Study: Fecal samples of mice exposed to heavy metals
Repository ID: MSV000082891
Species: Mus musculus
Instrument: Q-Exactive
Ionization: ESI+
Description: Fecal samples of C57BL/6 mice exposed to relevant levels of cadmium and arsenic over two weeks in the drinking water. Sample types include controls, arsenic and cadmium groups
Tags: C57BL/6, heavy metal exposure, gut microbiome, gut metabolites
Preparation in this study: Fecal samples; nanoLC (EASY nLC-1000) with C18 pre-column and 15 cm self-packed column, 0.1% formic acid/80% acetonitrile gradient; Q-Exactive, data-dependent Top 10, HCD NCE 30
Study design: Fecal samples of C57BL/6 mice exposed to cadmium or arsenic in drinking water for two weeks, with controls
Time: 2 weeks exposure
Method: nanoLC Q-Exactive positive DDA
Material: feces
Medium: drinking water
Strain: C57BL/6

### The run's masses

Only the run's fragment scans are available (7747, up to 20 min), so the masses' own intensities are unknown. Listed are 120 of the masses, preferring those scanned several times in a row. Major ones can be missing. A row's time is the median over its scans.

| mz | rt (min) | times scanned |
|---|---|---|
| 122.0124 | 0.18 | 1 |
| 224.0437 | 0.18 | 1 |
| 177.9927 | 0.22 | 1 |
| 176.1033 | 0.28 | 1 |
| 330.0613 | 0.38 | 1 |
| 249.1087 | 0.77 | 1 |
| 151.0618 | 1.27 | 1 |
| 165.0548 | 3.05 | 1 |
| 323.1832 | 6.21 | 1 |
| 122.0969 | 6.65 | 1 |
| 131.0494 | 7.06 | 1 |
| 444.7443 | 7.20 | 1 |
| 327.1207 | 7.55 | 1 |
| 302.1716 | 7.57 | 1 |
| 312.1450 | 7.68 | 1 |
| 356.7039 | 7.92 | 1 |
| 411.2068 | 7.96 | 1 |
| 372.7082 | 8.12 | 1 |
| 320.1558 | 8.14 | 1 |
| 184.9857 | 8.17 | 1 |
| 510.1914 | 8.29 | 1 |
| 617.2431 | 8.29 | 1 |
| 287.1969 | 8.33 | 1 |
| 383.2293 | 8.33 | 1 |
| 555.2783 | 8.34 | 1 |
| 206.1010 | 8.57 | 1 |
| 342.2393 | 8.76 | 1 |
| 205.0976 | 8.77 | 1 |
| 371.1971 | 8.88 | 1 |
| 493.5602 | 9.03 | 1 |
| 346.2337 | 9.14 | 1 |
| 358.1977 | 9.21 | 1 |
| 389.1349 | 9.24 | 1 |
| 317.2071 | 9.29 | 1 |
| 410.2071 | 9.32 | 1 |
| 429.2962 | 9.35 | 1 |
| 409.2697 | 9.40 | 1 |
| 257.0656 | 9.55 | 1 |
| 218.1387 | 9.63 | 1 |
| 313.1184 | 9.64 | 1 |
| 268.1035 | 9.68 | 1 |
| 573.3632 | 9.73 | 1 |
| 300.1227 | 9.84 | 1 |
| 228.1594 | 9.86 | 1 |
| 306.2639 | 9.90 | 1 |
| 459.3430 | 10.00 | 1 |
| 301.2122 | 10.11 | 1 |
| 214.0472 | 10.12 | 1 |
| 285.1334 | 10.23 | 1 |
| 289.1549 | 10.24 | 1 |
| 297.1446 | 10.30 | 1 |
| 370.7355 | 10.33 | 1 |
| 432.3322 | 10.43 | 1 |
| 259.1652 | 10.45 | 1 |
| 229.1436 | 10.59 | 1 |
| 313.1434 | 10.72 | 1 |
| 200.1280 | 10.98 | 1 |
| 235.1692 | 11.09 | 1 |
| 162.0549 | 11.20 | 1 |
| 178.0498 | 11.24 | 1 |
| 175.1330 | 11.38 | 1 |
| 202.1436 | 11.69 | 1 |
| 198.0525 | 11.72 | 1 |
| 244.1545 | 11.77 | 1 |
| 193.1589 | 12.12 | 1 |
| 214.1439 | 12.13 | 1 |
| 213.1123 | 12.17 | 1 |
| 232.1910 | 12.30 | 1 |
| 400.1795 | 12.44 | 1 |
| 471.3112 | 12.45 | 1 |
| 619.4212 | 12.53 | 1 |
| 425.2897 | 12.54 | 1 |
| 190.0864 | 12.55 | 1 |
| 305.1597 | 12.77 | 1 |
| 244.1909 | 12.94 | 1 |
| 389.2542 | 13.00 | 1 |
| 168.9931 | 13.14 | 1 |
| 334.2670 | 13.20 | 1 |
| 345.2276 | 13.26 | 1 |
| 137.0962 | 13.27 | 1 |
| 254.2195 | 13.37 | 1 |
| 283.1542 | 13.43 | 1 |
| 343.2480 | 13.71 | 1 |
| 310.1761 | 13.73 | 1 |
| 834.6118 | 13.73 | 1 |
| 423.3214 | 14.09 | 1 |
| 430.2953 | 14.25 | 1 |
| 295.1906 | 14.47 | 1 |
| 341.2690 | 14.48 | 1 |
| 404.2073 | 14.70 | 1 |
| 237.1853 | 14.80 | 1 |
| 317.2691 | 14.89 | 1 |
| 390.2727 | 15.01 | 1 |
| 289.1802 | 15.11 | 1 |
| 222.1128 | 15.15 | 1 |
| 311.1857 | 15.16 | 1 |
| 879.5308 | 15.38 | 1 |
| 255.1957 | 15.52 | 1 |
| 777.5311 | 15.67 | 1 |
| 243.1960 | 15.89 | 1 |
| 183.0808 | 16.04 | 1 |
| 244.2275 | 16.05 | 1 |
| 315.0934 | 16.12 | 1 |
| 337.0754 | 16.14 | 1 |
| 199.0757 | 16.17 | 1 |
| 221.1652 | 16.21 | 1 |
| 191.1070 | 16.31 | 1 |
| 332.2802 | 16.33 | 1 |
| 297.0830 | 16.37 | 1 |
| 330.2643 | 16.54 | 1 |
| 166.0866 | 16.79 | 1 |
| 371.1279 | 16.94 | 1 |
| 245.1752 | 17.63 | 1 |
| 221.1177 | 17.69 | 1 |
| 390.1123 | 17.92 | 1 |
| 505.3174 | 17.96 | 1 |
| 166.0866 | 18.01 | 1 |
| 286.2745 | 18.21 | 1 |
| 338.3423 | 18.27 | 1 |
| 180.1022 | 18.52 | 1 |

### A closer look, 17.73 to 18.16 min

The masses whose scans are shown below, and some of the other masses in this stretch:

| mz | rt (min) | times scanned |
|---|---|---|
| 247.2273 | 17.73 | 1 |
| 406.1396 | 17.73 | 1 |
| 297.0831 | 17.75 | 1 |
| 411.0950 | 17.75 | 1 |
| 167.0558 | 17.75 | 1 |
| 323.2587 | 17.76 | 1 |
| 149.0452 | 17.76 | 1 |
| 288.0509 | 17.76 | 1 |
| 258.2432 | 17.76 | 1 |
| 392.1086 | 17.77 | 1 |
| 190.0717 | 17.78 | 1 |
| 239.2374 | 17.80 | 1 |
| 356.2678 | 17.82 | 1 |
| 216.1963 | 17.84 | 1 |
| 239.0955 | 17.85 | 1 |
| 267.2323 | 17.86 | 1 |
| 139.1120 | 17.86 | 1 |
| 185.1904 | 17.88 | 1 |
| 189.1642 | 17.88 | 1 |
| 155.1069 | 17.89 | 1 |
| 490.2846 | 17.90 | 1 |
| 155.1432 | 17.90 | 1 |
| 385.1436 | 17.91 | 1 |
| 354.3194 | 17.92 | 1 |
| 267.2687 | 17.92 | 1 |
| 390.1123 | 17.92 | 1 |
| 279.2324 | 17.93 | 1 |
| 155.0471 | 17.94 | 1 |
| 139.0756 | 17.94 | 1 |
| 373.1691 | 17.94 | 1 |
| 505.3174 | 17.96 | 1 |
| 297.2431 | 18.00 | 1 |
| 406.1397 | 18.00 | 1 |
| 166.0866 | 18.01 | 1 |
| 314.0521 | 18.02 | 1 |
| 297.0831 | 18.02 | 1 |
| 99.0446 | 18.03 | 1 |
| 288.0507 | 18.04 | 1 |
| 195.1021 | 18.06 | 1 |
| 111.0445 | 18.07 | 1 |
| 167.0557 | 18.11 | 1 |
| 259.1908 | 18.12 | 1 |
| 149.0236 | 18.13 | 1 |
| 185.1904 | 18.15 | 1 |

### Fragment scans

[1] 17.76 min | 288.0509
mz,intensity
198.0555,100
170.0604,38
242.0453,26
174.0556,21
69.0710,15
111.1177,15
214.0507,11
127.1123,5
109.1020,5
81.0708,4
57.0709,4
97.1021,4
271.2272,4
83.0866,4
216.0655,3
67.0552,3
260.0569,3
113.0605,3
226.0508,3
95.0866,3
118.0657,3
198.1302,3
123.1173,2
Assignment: C14H10NO6+; most likely C14H9NO6 as [M+H]+. No structure assigned. Confidence 0.75.
Assigned peaks: m/z 170.0604 C11H8NO+; m/z 174.0556 C10H8NO2+; m/z 198.0555 C12H8NO2+; m/z 214.0507 C12H8NO3+; m/z 242.0453 C13H8NO4+

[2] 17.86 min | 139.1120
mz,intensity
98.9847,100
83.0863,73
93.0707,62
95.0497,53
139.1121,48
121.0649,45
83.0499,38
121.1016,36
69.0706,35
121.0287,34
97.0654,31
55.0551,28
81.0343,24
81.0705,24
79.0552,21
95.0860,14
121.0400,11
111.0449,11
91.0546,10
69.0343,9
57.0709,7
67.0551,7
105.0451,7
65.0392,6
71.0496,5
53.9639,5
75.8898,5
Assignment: C9H15O+; most likely C9H14O as [M+H]+. No structure assigned. Confidence 0.82.
Assigned peaks: m/z 55.0551 C4H7+; m/z 57.0709 C4H9+; m/z 65.0392 C5H5+; m/z 67.0551 C5H7+; m/z 69.0343 C4H5O+; m/z 69.0706 C5H9+; m/z 71.0496 C4H7O+; m/z 79.0552 C6H7+; m/z 81.0343 C5H5O+; m/z 81.0705 C6H9+; m/z 83.0499 C5H7O+; m/z 83.0863 C6H11+; m/z 91.0546 C7H7+; m/z 93.0707 C7H9+; m/z 95.0497 C6H7O+; m/z 95.0860 C7H11+; m/z 97.0654 C6H9O+; m/z 121.1016 C9H13+; m/z 139.1121 C9H15O+ (precursor)
Structure candidates for C9H14O [M+H]+, most likely first: 9% 2-pentylfuran, CCCCCc1ccco1; 4% 3-methylocta-1,4,6-trien-3-ol, C=CC(C)(O)C=CC=CC; 4% 7-methyloct-6-en-1-yn-3-ol, C#CC(O)CCC=C(C)C; 83% something else

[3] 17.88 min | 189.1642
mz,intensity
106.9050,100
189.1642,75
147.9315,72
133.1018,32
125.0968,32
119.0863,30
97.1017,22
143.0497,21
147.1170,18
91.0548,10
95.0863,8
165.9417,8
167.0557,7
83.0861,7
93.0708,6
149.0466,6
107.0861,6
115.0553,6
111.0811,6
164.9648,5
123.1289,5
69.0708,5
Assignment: Best ion formula, uncertain: C14H21+. Much of the strong signal is not assigned to this ion.

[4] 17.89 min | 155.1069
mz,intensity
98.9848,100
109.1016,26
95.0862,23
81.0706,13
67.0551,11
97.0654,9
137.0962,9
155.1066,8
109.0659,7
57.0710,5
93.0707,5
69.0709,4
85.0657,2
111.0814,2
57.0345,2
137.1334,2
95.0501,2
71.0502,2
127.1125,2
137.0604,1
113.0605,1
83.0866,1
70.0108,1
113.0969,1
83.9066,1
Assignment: C9H15O2+; most likely C9H14O2 as [M+H]+. No structure assigned. Much of the strong signal is not assigned to this ion.

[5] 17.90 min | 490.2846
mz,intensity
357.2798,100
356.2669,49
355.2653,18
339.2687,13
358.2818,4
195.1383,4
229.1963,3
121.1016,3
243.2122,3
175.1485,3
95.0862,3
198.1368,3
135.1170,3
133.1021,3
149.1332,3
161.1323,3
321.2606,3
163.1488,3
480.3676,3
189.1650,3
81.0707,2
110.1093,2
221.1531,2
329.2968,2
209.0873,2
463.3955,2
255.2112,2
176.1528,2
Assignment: Best ion formula, uncertain: C24H44NO7S+. This scan alone may not settle the call.

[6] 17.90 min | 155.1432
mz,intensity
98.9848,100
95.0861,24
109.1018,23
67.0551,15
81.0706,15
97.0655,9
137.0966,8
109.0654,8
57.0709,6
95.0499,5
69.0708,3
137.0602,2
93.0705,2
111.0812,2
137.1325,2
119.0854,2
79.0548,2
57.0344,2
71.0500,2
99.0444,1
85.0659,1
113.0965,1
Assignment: C10H19O+; most likely C10H18O as [M+H]+. No structure assigned. Much of the strong signal is not assigned to this ion.

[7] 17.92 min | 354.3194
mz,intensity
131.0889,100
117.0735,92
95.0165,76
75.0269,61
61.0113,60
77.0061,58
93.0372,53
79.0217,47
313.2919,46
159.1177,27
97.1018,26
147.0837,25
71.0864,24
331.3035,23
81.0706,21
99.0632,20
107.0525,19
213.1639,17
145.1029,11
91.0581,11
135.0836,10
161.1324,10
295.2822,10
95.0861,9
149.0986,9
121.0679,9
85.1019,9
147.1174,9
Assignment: Low-mass fragments fit 147.1174 C11H15+, 97.1018 C7H13+, 95.0861 C7H11+, 85.1019 C6H13+, 81.0706 C6H9+, 71.0864 C5H11+.

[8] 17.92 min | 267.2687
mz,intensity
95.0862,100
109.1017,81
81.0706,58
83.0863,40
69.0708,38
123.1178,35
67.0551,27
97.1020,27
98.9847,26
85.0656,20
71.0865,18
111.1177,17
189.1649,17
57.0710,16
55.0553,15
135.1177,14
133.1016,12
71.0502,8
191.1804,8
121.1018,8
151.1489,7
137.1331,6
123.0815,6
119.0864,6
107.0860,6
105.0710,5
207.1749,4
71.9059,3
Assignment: A weak lead: FOH 18:2, C18H34O, [M+H]+. Confidence 0.52.
Assigned peaks: m/z 55.0553 C4H7+; m/z 57.0710 C4H9+; m/z 67.0551 C5H7+; m/z 69.0708 C5H9+; m/z 71.0502 C4H7O+; m/z 71.0865 C5H11+; m/z 81.0706 C6H9+; m/z 83.0863 C6H11+; m/z 85.0656 C5H9O+; m/z 95.0862 C7H11+; m/z 97.1020 C7H13+; m/z 107.0860 C8H11+; m/z 109.1017 C8H13+; m/z 111.1177 C8H15+; m/z 121.1018 C9H13+; m/z 123.1178 C9H15+; m/z 135.1177 C10H15+; m/z 137.1331 C10H17+; m/z 151.1489 C11H19+

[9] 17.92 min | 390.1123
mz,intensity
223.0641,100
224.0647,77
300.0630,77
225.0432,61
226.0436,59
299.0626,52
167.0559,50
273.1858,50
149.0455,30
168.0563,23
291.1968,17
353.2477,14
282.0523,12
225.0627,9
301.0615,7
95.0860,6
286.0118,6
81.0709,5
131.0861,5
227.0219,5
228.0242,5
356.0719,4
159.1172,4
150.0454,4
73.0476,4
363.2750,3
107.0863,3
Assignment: Reads as siloxane background ion. Confidence 0.95.

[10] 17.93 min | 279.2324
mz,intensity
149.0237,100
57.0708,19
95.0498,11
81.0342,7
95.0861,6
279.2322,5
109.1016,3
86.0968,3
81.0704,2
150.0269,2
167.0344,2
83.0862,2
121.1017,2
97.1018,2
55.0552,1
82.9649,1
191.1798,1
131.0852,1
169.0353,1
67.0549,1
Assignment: Composition C18H31O2+; not identified further. Much of the strong signal is not assigned to this ion.

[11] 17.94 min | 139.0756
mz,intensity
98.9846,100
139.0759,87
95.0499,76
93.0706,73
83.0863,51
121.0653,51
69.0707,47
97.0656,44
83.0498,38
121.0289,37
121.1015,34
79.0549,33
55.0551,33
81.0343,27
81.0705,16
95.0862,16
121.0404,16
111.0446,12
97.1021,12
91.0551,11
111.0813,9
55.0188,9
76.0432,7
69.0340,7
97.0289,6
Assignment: C8H11O2+; most likely C8H10O2 as [M+H]+. No structure assigned. Confidence 0.96.
Assigned peaks: m/z 55.0188 C3H3O+; m/z 55.0551 C4H7+; m/z 69.0340 C4H5O+; m/z 69.0707 C5H9+; m/z 79.0549 C6H7+; m/z 81.0343 C5H5O+; m/z 81.0705 C6H9+; m/z 83.0498 C5H7O+; m/z 83.0863 C6H11+; m/z 91.0551 C7H7+; m/z 93.0706 C7H9+; m/z 95.0499 C6H7O+; m/z 95.0862 C7H11+; m/z 97.0289 C5H5O2+; m/z 97.0656 C6H9O+; m/z 111.0446 C6H7O2+; m/z 111.0813 C7H11O+; m/z 121.0653 C8H9O+; m/z 139.0759 C8H11O2+ (precursor)
Structure candidates for C8H10O2 [M+H]+, most likely first: 22% 4-Hydroxyphenylethanol, OCCc1ccc(O)cc1; 8% 4-[(1S)-1-hydroxyethyl]phenol, CC(O)c1ccc(O)cc1; 4% OCC(O)c1ccccc1; 4% Anisyl alcohol, COc1ccc(CO)cc1; 62% something else

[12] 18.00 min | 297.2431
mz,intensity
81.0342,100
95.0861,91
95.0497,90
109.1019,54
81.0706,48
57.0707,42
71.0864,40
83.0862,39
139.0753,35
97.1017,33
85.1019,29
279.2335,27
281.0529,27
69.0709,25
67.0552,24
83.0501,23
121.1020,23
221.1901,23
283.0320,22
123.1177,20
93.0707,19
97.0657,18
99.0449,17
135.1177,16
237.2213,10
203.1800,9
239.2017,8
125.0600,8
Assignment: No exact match. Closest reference: FA 18:1 ([M+H]+ 283.2632), shifted by +13.9793 (+O -H2). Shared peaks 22, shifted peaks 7. Likely C18H32O3, observed as [M+H]+. The scaffold is a hypothesis.
Assigned peaks: m/z 57.0707 C4H9+; m/z 67.0552 C5H7+; m/z 69.0709 C5H9+; m/z 71.0864 C5H11+; m/z 81.0342 C5H5O+; m/z 81.0706 C6H9+; m/z 83.0501 C5H7O+; m/z 83.0862 C6H11+; m/z 85.1019 C6H13+; m/z 93.0707 C7H9+; m/z 95.0497 C6H7O+; m/z 95.0861 C7H11+; m/z 97.0657 C6H9O+; m/z 97.1017 C7H13+; m/z 99.0449 C5H7O2+; m/z 109.1019 C8H13+; m/z 121.1020 C9H13+; m/z 123.1177 C9H15+; m/z 125.0600 C7H9O2+; m/z 135.1177 C10H15+; m/z 139.0753 C8H11O2+; m/z 279.2335 C18H31O2+

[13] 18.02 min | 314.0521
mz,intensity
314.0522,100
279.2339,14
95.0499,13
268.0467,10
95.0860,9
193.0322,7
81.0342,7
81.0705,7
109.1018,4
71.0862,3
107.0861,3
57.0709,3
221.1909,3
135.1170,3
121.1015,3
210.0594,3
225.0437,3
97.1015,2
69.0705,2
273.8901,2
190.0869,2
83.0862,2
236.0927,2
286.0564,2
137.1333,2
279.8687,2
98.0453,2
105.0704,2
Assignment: Neutral losses: CH2O2 to 268.0467. Low-mass fragments fit 109.1018 C8H13+, 107.0861 C8H11+, 105.0704 C8H9+, 97.1015 C7H13+, 95.0860 C7H11+, 95.0499 C6H7O+, 83.0862 C6H11+, 81.0705 C6H9+, 81.0342 C5H5O+, 71.0862 C5H11+, 69.0705 C5H9+, 57.0709 C4H9+.

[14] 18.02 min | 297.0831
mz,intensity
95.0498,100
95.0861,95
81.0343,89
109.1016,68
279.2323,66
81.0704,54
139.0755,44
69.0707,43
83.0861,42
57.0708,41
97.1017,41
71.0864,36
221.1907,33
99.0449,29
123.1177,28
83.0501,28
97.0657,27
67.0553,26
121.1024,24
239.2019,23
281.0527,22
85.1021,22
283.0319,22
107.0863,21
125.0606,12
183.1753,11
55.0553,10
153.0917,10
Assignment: Low-mass fragments fit 99.0449 C5H7O2+, 97.0657 C6H9O+, 95.0861 C7H11+, 95.0498 C6H7O+, 85.1021 C6H13+, 83.0861 C6H11+, 83.0501 C5H7O+, 81.0704 C6H9+, 81.0343 C5H5O+, 71.0864 C5H11+, 69.0707 C5H9+, 67.0553 C5H7+, 57.0708 C4H9+.

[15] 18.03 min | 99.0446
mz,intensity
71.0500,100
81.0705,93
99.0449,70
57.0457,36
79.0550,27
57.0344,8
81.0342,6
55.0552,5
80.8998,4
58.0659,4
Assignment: Composition C5H7O2+; not identified further.

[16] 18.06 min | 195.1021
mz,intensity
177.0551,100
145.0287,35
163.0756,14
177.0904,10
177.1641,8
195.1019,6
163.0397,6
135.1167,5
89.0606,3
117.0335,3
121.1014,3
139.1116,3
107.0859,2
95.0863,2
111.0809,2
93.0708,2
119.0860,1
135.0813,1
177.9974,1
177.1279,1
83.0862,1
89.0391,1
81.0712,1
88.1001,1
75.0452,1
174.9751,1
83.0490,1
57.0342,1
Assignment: Reads as calcium adduct ion (CaC5H19N2O3+). Confidence 0.53.

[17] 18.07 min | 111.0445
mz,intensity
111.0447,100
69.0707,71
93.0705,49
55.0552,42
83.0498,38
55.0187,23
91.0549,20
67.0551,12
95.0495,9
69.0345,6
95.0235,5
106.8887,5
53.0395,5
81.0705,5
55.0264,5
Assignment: Best ion formula, uncertain: C6H7O2+. May be an in-source fragment.

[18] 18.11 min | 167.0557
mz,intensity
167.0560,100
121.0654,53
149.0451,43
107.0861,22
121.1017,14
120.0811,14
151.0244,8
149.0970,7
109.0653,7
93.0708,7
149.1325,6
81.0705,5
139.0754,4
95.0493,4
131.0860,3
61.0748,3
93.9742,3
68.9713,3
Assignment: Reads as siloxane background ion. Confidence 0.95.

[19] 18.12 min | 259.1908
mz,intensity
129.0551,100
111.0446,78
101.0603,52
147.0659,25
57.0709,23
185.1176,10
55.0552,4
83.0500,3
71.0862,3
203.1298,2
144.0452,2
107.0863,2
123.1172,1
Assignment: [M+H]+ of C14H26O4; probably Mono(2-ethylhexyl) adipate, CCCCC(CC)COC(=O)CCCCC(=O)O or a near isomer. Confidence 0.83.
Assigned peaks: m/z 57.0709 C4H9+; m/z 101.0603 C5H9O2+; m/z 111.0446 C6H7O2+; m/z 129.0551 C6H9O3+; m/z 147.0659 C6H11O4+; m/z 185.1176 C10H17O3+
Structure candidates for C14H26O4 [M+H]+, most likely first: 40% Mono(2-ethylhexyl) adipate, CCCCC(CC)COC(=O)CCCCC(=O)O; 4% Diisobutyl adipate, CC(C)COC(=O)CCCCC(=O)OCC(C)C; 56% something else

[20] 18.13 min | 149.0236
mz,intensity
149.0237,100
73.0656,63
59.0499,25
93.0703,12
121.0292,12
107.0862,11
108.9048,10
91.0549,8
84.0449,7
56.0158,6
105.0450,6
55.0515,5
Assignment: Best ion formula, uncertain: C8H5O3+. This scan alone may not settle the call.

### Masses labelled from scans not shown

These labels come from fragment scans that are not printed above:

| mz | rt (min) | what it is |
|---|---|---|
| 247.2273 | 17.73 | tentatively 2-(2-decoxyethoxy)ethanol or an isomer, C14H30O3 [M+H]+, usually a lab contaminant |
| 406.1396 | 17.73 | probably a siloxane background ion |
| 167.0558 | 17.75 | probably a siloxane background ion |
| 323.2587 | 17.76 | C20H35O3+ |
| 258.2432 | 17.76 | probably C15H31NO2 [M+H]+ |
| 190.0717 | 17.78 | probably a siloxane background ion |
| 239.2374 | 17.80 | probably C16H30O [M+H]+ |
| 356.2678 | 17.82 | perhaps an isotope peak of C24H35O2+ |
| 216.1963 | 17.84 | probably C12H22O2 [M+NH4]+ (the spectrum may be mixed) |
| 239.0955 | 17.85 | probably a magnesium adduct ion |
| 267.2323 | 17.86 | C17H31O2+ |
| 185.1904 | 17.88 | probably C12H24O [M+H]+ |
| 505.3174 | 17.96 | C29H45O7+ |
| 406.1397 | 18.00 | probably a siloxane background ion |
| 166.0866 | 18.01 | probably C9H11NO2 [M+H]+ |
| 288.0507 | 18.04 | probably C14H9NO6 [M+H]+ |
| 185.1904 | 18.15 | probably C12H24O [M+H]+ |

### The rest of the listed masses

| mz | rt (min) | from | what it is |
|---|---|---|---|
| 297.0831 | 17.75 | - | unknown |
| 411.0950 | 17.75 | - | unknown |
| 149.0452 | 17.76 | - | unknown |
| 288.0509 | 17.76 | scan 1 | probably C14H9NO6 [M+H]+ |
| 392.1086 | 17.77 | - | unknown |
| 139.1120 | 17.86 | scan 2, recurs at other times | probably C9H14O [M+H]+ (perhaps background, or a peak's tail) |
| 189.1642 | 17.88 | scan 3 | tentatively C14H21+ (the spectrum may be mixed) |
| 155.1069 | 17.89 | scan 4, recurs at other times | probably C9H14O2 [M+H]+ (the spectrum may be mixed) (perhaps background, or a peak's tail) |
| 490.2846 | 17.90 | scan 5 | tentatively C24H44NO7S+ |
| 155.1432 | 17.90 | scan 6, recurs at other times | probably C10H18O [M+H]+ (the spectrum may be mixed) (perhaps background, or a peak's tail) |
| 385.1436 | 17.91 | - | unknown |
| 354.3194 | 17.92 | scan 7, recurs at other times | unknown (perhaps background, or a peak's tail) |
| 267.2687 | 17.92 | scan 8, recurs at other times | tentatively FOH 18:2, C18H34O [M+H]+ (perhaps background, or a peak's tail) |
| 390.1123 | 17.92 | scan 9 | probably a siloxane background ion |
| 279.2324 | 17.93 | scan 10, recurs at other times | probably C18H31O2+ (the spectrum may be mixed) (perhaps background, or a peak's tail) |
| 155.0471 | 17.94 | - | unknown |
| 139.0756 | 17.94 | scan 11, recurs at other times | probably C8H10O2 [M+H]+ (perhaps background, or a peak's tail) |
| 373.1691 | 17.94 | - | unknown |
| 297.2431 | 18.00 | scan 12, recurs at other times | probably C18H32O3 [M+H]+ (perhaps background, or a peak's tail) |
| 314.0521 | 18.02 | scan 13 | unknown |
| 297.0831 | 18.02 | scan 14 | unknown |
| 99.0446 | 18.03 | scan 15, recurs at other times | probably C5H7O2+ (perhaps background, or a peak's tail) |
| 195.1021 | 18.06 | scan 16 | probably a calcium adduct ion |
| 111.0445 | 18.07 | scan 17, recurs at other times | tentatively C6H7O2+ (perhaps background, or a peak's tail) |
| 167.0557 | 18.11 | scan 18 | probably a siloxane background ion |
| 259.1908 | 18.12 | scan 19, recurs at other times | likely Mono(2-ethylhexyl) adipate or an isomer, C14H26O4 [M+H]+, usually a lab contaminant (perhaps background, or a peak's tail) |
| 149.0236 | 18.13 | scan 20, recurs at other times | tentatively C8H5O3+ (perhaps background, or a peak's tail) |